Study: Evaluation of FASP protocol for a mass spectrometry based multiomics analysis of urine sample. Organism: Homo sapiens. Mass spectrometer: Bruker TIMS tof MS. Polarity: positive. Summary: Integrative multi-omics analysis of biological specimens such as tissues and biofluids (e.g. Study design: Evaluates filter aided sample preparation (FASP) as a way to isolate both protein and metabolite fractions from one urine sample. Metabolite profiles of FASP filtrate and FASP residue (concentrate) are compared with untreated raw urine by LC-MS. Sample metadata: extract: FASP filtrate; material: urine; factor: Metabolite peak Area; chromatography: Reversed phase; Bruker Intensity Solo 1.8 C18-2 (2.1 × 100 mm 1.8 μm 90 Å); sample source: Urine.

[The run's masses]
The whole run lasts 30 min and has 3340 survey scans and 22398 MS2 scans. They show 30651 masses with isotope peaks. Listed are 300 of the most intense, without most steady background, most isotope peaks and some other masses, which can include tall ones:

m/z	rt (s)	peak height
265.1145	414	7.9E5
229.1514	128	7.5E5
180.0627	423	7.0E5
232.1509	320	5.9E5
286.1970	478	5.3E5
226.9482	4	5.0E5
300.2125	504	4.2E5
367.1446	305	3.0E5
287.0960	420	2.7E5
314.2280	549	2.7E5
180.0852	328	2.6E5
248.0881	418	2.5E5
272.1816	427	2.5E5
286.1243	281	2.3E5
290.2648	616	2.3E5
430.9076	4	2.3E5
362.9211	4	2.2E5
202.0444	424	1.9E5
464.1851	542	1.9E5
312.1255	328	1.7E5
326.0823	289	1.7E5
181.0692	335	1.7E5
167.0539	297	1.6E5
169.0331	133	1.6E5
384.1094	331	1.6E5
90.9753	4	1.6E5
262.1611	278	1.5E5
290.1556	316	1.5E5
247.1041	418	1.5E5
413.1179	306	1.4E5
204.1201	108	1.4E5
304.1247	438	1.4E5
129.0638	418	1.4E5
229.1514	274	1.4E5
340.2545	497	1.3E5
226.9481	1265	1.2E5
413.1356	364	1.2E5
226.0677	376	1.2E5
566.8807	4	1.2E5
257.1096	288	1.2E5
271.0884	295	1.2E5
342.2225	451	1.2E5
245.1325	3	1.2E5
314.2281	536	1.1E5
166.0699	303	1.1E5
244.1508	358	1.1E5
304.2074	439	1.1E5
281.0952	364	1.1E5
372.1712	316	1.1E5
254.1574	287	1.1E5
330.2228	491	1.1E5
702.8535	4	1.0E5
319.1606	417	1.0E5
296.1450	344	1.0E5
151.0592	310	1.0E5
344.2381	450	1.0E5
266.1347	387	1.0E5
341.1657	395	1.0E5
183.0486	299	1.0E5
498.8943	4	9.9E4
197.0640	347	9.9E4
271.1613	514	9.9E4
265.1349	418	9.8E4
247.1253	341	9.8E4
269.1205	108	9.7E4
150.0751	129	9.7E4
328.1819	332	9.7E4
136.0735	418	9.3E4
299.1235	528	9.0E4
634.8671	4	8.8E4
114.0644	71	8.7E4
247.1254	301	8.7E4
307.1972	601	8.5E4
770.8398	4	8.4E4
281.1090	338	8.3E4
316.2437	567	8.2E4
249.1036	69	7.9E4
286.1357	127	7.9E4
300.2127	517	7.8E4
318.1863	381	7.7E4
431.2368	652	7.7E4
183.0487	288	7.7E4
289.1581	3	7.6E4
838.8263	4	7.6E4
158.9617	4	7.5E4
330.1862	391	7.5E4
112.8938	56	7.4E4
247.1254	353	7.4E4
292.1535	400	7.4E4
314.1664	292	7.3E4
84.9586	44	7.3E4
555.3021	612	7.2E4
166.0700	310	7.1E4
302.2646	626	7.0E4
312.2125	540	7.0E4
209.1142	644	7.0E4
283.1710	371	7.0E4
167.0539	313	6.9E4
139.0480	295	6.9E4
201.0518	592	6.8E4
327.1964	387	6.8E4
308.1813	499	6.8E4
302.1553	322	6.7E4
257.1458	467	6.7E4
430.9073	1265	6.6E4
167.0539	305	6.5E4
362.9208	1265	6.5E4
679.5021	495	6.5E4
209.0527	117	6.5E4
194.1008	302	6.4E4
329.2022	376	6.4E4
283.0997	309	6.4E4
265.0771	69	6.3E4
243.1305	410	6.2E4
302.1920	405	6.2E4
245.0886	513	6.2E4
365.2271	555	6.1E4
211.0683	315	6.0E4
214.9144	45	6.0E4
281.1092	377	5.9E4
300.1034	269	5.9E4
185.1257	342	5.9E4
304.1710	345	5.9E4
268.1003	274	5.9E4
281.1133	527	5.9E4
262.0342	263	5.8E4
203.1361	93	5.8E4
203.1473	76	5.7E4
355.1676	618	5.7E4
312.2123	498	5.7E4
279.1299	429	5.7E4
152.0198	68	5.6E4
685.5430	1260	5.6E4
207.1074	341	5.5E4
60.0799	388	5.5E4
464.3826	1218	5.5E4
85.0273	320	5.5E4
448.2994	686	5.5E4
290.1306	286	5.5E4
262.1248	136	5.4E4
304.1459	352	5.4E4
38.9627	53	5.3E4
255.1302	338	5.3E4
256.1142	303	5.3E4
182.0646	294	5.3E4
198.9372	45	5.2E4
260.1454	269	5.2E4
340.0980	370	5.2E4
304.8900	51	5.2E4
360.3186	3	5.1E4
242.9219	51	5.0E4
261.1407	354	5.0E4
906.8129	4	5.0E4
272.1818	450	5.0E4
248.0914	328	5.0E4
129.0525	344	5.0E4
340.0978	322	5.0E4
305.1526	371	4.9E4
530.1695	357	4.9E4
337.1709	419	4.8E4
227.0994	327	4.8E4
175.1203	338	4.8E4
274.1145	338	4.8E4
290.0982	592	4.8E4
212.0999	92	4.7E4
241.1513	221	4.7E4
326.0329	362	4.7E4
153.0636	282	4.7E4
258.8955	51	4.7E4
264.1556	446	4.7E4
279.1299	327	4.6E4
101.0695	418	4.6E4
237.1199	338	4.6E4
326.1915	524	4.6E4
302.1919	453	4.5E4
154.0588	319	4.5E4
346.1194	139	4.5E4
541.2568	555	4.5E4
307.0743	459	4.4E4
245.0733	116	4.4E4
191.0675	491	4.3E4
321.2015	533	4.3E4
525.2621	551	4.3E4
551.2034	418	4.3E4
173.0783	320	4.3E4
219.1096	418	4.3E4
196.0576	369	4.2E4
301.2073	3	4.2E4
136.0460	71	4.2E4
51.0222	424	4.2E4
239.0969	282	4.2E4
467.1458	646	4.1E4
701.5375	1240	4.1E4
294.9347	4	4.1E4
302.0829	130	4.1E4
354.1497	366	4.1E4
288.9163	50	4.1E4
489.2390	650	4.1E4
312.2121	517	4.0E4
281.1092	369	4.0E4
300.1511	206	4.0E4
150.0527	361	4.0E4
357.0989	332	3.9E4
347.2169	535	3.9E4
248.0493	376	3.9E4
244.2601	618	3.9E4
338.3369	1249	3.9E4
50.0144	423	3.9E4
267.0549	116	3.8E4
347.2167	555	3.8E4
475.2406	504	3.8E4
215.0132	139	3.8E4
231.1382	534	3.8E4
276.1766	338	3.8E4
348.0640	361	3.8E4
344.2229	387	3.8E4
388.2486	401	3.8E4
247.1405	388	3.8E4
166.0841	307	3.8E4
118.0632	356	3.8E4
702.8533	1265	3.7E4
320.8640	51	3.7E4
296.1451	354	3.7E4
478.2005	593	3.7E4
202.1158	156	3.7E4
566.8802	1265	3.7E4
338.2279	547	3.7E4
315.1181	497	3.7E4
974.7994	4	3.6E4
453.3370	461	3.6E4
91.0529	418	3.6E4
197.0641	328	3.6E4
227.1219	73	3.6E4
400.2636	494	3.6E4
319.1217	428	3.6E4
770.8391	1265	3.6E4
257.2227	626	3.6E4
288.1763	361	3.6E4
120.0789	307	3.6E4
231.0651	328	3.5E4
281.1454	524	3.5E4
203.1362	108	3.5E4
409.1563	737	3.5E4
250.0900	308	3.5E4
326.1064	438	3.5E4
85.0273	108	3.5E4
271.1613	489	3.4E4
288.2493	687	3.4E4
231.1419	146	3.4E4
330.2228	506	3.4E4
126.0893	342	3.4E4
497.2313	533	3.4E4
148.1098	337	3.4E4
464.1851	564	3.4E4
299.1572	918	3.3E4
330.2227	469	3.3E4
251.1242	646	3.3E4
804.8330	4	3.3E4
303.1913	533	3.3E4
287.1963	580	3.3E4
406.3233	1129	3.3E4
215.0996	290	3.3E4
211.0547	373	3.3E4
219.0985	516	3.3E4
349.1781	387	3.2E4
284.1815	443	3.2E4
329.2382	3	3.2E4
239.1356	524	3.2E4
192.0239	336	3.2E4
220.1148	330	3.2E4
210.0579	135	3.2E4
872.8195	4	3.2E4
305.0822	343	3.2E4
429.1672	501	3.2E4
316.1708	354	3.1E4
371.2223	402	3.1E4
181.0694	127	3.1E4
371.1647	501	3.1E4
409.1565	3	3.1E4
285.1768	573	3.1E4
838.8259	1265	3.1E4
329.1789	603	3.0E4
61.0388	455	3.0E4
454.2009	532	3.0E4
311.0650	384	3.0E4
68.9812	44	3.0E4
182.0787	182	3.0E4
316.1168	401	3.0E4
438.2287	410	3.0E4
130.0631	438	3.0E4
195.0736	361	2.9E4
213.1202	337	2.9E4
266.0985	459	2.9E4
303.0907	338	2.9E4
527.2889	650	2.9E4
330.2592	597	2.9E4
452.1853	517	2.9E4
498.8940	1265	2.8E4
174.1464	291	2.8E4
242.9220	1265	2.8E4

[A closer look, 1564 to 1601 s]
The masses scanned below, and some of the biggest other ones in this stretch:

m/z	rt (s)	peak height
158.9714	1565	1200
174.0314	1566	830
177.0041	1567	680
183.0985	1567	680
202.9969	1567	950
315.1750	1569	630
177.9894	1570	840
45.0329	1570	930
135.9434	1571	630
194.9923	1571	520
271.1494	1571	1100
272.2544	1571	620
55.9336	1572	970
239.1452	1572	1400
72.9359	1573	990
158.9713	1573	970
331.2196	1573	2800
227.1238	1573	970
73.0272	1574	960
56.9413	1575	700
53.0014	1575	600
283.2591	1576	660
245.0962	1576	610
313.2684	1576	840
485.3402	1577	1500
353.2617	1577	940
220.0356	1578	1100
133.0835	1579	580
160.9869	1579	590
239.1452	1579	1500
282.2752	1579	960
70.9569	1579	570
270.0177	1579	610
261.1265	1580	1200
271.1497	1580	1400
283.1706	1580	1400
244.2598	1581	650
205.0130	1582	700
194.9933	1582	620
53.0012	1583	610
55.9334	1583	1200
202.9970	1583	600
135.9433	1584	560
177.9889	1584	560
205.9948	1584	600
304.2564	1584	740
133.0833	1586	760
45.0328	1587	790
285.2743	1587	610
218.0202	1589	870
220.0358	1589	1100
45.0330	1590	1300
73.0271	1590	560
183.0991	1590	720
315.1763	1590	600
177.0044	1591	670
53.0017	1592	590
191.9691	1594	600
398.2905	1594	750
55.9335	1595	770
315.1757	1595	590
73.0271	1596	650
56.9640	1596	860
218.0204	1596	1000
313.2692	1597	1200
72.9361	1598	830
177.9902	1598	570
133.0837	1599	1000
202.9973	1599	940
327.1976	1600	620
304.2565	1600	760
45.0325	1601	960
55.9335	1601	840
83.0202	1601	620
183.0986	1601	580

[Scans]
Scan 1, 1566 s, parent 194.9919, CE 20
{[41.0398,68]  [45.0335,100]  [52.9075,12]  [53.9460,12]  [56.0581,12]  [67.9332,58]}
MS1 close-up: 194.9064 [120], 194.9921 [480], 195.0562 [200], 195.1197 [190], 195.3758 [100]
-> Unassigned. The spectrum may be mixed.

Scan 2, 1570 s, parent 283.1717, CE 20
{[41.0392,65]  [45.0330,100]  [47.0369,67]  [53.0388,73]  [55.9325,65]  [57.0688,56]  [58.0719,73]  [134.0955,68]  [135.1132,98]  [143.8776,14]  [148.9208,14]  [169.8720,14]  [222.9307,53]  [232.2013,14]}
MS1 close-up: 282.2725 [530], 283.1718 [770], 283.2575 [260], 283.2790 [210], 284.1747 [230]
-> Low-mass fragments fit 57.0688 C4H9+, 53.0388 C4H5+, 45.0330 C2H5O+, 41.0392 C3H5+.

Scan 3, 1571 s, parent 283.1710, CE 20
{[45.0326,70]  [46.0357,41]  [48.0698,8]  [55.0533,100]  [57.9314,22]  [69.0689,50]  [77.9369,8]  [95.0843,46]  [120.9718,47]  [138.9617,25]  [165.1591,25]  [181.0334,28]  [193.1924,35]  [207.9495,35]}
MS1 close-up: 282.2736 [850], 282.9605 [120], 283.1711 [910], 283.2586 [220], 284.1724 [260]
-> Low-mass fragments fit 69.0689 C5H9+, 55.0533 C4H7+, 45.0326 C2H5O+. Candidate ion formulas, none certain: C16H27O2S+, score 0.41; C12H27O7+, score 0.08.

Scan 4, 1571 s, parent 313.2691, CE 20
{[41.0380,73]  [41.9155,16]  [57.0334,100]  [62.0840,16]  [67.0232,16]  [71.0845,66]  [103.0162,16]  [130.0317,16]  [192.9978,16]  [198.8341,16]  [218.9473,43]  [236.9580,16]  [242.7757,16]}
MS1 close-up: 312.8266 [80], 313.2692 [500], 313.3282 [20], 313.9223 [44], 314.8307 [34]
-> Tentative composition C19H37O3+. This scan alone may not settle the call.
Assigned peaks:
m/z 71.0845 C5H11+
m/z 57.0334 C3H5O+
m/z 41.0380 C3H5+

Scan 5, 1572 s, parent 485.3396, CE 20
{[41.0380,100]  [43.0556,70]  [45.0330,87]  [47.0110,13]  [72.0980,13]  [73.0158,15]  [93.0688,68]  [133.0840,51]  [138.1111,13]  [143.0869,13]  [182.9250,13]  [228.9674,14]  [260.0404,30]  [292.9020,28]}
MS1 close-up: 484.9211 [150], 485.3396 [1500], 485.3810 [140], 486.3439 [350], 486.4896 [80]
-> Low-mass fragments fit 45.0330 C2H5O+, 43.0556 C3H7+, 41.0380 C3H5+.

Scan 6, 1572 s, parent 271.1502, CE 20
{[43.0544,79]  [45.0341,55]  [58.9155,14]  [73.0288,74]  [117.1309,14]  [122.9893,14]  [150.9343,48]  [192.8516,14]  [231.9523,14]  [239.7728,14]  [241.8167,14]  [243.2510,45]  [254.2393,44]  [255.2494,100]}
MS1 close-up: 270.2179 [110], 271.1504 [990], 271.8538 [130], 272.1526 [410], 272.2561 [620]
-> Low-mass fragments fit 73.0288 C3H5O2+, 45.0341 C2H5O+, 43.0544 C3H7+.

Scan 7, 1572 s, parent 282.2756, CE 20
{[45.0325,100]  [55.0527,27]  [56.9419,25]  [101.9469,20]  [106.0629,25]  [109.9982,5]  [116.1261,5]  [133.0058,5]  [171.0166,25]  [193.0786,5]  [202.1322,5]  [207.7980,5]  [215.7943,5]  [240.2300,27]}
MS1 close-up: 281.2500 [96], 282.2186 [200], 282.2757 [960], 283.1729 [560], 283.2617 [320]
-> Tentative composition C18H36NO+. This scan alone may not settle the call.
Assigned peaks:
m/z 240.2300 C15H30NO+ loss of C3H6
m/z 55.0527 C4H7+
m/z 45.0325 C2H5O+

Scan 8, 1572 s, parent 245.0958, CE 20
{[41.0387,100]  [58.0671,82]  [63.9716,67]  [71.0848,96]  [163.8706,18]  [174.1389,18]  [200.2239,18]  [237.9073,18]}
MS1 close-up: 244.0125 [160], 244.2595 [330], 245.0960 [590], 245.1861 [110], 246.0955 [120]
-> Low-mass fragments fit 71.0848 C5H11+, 41.0387 C3H5+.

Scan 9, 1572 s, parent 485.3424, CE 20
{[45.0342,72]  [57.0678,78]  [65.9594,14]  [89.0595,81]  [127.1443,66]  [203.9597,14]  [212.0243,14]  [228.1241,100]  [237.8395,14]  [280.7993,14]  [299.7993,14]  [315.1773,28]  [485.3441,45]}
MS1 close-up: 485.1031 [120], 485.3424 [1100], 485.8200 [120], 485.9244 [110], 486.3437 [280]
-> Low-mass fragments fit 89.0595 C4H9O2+, 57.0678 C4H9+, 45.0342 C2H5O+.

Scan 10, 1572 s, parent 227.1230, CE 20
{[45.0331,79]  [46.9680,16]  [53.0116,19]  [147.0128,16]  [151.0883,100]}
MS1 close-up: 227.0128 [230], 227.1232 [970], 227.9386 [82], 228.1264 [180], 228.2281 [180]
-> Low-mass fragments fit 53.0116 C2HN2+, 45.0331 C2H5O+.

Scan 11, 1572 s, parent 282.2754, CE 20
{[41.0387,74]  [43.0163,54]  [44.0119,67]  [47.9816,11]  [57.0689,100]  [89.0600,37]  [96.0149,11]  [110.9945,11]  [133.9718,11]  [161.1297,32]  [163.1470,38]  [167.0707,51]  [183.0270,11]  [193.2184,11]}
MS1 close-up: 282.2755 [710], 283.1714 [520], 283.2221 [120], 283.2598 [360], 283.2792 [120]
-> Tentative composition C18H36NO+. This scan alone may not settle the call.
Assigned peaks:
m/z 57.0689 C4H9+
m/z 44.0119 CH2NO+
m/z 43.0163 C2H3O+
m/z 41.0387 C3H5+

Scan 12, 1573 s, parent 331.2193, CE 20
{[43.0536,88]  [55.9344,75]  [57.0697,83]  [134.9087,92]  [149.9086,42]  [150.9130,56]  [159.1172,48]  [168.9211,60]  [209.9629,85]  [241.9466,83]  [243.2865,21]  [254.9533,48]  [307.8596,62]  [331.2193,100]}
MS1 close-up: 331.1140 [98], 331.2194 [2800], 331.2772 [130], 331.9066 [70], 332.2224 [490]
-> Low-mass fragments fit 57.0697 C4H9+, 43.0536 C3H7+.

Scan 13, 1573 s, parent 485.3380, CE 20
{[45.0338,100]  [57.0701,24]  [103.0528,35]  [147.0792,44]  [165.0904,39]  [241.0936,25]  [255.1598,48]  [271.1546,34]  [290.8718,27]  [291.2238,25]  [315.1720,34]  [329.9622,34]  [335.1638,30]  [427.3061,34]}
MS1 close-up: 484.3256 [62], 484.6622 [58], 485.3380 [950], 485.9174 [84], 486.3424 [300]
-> Low-mass fragments fit 57.0701 C4H9+, 45.0338 C2H5O+. Candidate ion formulas, none certain: C26H49N2O4S+, score 0.17.

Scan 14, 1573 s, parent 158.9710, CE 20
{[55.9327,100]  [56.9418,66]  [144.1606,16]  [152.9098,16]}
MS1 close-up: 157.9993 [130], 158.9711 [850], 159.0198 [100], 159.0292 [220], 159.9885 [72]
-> Reads as inorganic or metal-containing ion.

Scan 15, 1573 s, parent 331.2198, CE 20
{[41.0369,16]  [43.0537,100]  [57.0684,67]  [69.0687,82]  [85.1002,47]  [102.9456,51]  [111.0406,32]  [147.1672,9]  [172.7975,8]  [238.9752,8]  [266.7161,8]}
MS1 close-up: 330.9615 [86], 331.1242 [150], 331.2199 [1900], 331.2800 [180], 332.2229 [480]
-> Candidate ion formulas, none certain: C16H31N2O5+, score 0.78; C19H32NaO3+, score 0.12. The first would be C16H30N2O5 as [M+H]+. If C16H31N2O5+: assigned product ions: 85.1002 C6H13+, 69.0687 C5H9+, 57.0684 C4H9+, 43.0537 C3H7+, 41.0369 C3H5+.

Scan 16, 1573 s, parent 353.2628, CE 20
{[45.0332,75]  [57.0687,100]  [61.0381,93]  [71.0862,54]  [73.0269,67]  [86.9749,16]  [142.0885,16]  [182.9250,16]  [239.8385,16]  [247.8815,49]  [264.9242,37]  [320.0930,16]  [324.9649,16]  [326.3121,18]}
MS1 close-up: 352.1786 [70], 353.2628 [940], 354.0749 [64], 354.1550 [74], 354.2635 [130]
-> Tentative composition C21H37O4+. This ion alone may not settle the call. Much of the strong signal is not assigned to this ion.

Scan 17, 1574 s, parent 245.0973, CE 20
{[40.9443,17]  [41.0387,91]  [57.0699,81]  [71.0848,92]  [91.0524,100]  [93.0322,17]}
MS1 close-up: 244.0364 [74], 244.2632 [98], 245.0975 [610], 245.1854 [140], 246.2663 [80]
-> Candidate ion formulas, none certain: C15H17OS+, score 0.69; C18H13O+, score 0.12; C9H18NaO6+, score 0.10. If C15H17OS+: fragments: 93.0322 C6H5O+, 91.0524 C7H7+, 71.0848 C5H11+, 57.0699 C4H9+, 41.0387 C3H5+.

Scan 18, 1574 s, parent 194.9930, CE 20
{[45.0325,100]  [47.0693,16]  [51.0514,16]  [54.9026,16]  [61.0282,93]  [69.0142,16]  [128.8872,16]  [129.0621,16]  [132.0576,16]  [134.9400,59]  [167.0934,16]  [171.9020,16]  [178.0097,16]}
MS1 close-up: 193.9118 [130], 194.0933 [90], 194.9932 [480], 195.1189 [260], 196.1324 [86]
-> Low-mass fragments fit 45.0325 C2H5O+.

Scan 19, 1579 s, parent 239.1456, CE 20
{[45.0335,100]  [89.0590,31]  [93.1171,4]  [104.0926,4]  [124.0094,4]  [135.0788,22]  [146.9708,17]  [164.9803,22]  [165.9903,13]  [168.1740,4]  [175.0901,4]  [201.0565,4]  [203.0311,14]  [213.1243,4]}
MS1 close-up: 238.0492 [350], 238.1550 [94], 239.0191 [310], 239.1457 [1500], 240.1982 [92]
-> Likely formula C10H22O6 ([M+H]+, ion C10H23O6+). This scan alone may not settle the call.
Possible structures for C10H22O6 [M+H]+ (probability):
pentaethylene glycol, OCCOCCOCCOCCOCCO: 0.46
not listed: 0.54
Assigned peaks:
m/z 135.0788 C9H11O+
m/z 89.0590 C4H9O2+ loss of C6H14O4
m/z 45.0335 C2H5O+ loss of C8H18O5

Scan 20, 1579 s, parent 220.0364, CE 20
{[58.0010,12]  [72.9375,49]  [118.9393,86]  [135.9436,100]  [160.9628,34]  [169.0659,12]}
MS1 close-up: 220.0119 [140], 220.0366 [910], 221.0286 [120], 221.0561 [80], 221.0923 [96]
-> Reads as inorganic or metal-containing ion.

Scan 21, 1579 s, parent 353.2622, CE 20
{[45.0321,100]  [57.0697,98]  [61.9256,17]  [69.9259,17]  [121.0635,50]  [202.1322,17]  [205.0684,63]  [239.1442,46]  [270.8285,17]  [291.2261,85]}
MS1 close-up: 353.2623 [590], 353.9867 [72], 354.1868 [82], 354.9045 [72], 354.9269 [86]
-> Low-mass fragments fit 57.0697 C4H9+, 45.0321 C2H5O+.

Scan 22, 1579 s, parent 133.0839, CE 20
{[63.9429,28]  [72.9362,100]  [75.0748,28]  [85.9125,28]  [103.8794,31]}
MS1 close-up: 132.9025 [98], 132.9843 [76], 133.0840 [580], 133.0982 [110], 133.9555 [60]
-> Tentative composition C6H13O3+. This scan alone may not settle the call. Much of the strong signal is not assigned to this ion.

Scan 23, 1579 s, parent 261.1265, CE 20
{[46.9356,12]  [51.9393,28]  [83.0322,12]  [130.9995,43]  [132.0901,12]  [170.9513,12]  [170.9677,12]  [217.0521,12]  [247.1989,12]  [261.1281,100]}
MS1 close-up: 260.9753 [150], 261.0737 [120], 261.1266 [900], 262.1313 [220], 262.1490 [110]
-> Tentative composition C10H22NaO6+. This ion alone may not settle the call. Much of the strong signal is not assigned to this ion.

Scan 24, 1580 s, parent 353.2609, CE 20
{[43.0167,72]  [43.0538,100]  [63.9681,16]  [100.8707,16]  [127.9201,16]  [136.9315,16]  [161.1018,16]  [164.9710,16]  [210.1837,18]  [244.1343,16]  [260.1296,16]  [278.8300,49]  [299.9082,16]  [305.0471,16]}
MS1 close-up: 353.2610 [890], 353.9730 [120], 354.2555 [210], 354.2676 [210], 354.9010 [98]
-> Low-mass fragments fit 43.0538 C3H7+, 43.0167 C2H3O+.

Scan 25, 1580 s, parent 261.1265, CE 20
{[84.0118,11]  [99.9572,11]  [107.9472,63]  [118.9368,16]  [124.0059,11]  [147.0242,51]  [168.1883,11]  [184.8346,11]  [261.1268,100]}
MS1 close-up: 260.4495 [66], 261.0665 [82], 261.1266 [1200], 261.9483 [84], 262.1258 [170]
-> The ion is C10H22NaO6+. This ion alone may not settle the call.

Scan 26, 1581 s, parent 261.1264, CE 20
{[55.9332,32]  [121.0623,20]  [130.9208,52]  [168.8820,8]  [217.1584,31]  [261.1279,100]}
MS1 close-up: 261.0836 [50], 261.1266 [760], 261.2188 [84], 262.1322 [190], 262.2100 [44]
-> Tentative composition C10H22NaO6+. This ion alone may not settle the call.

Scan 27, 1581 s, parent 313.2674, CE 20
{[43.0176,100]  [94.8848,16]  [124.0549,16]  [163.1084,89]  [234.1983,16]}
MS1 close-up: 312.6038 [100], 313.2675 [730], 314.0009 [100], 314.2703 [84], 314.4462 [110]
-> Low-mass fragments fit 43.0176 C2H3O+.

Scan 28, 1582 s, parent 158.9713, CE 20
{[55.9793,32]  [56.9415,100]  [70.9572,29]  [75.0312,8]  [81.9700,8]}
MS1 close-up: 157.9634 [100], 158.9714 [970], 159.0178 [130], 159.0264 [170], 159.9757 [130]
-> Reads as inorganic or metal-containing ion.

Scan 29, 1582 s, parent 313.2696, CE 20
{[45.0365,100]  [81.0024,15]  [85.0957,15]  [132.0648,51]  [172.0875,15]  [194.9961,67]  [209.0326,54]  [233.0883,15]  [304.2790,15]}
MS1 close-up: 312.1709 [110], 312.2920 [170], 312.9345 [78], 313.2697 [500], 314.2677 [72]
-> Tentative composition C19H37O3+. This scan alone may not settle the call. Much of the strong signal is not assigned to this ion.

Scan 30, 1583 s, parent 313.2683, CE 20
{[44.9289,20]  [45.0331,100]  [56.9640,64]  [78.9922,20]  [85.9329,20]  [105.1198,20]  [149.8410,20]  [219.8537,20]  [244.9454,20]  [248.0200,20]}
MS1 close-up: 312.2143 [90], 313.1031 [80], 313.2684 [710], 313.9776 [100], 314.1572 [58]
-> Tentative composition C19H37O3+. This scan alone may not settle the call. Much of the strong signal is not assigned to this ion.

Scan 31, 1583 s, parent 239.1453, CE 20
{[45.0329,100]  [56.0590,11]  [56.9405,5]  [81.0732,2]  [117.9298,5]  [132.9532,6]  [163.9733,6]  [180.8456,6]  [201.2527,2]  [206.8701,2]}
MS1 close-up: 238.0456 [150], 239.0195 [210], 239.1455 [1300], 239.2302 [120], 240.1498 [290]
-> Likely formula C10H22O6 ([M+H]+, ion C10H23O6+). Likely class: Organooxygen compounds. This scan alone may not settle the call.
Possible structures for C10H22O6 [M+H]+ (probability):
pentaethylene glycol, OCCOCCOCCOCCOCCO: 0.26
not listed: 0.74
Assigned peaks:
m/z 45.0329 C2H5O+ loss of C8H18O5

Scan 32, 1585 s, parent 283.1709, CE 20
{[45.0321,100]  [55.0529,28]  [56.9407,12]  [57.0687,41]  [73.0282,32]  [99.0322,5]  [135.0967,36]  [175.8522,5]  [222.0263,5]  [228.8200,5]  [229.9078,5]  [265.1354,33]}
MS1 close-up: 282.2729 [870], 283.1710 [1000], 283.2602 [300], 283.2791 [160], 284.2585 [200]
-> Likely formula C12H26O7 ([M+H]+, ion C12H27O7+). This scan alone may not settle the call.
Possible structures for C12H26O7 [M+H]+ (probability):
Hexaethylene glycol, OCCOCCOCCOCCOCCOCCO: 0.18
OCCOCC(CCO)(COCCO)COCCO: 0.08
not listed: 0.74
Assigned peaks:
m/z 73.0282 C3H5O2+
m/z 57.0687 C4H9+
m/z 55.0529 C4H7+
m/z 45.0321 C2H5O+

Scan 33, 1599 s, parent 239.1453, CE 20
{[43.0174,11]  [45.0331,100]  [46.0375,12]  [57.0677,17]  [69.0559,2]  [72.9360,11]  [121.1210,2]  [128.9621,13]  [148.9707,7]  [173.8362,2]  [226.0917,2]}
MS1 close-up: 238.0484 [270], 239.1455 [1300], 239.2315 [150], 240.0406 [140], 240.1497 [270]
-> Likely formula C10H22O6 ([M+H]+, ion C10H23O6+). Likely class: Organooxygen compounds.
Assigned peaks:
m/z 57.0677 C4H9+ loss of C6H14O6
m/z 45.0331 C2H5O+ loss of C8H18O5
m/z 43.0174 C2H3O+

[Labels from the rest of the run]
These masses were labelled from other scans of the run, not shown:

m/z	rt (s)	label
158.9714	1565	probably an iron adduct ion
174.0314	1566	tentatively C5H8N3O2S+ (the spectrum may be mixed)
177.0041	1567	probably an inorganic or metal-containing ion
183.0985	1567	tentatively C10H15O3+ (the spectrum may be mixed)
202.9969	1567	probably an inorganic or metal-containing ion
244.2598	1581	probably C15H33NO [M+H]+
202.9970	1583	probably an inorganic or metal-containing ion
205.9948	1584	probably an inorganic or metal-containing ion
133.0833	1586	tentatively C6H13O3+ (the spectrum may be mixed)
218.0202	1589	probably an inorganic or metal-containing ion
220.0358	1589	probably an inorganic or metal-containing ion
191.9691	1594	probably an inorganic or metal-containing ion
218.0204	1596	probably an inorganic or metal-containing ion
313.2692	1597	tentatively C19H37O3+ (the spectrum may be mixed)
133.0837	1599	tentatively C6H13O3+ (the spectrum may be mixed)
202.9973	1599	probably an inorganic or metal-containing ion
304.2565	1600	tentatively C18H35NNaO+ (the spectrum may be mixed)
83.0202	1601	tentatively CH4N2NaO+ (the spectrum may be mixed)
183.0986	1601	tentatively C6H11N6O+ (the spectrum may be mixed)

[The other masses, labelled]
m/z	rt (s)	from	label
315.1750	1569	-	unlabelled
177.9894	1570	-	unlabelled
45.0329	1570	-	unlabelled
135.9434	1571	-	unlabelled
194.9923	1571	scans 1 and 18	unlabelled
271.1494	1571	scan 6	unlabelled
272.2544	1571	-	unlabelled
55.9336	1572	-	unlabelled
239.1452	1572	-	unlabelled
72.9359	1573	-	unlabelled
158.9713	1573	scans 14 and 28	probably an inorganic or metal-containing ion
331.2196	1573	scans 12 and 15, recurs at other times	unlabelled (perhaps background, or a peak's tail)
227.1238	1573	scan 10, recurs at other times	unlabelled (perhaps background, or a peak's tail)
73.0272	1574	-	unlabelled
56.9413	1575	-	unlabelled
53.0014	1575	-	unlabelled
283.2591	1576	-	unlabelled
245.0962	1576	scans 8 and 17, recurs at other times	unlabelled (perhaps background, or a peak's tail)
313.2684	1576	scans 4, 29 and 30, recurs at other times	tentatively C19H37O3+ (perhaps background, or a peak's tail)
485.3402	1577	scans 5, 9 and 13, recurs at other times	unlabelled (perhaps background, or a peak's tail)
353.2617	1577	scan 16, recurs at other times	tentatively C21H37O4+ (the spectrum may be mixed) (perhaps background, or a peak's tail)
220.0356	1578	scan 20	probably an inorganic or metal-containing ion
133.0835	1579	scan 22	tentatively C6H13O3+ (the spectrum may be mixed)
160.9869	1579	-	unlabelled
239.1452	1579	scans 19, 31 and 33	probably C10H22O6 [M+H]+
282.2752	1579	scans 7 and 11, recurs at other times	tentatively C18H36NO+ (perhaps background, or a peak's tail)
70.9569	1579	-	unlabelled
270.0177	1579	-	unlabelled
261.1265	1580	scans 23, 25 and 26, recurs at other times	tentatively C10H22NaO6+ (the spectrum may be mixed) (perhaps background, or a peak's tail)
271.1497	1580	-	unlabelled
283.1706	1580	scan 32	probably C12H26O7 [M+H]+
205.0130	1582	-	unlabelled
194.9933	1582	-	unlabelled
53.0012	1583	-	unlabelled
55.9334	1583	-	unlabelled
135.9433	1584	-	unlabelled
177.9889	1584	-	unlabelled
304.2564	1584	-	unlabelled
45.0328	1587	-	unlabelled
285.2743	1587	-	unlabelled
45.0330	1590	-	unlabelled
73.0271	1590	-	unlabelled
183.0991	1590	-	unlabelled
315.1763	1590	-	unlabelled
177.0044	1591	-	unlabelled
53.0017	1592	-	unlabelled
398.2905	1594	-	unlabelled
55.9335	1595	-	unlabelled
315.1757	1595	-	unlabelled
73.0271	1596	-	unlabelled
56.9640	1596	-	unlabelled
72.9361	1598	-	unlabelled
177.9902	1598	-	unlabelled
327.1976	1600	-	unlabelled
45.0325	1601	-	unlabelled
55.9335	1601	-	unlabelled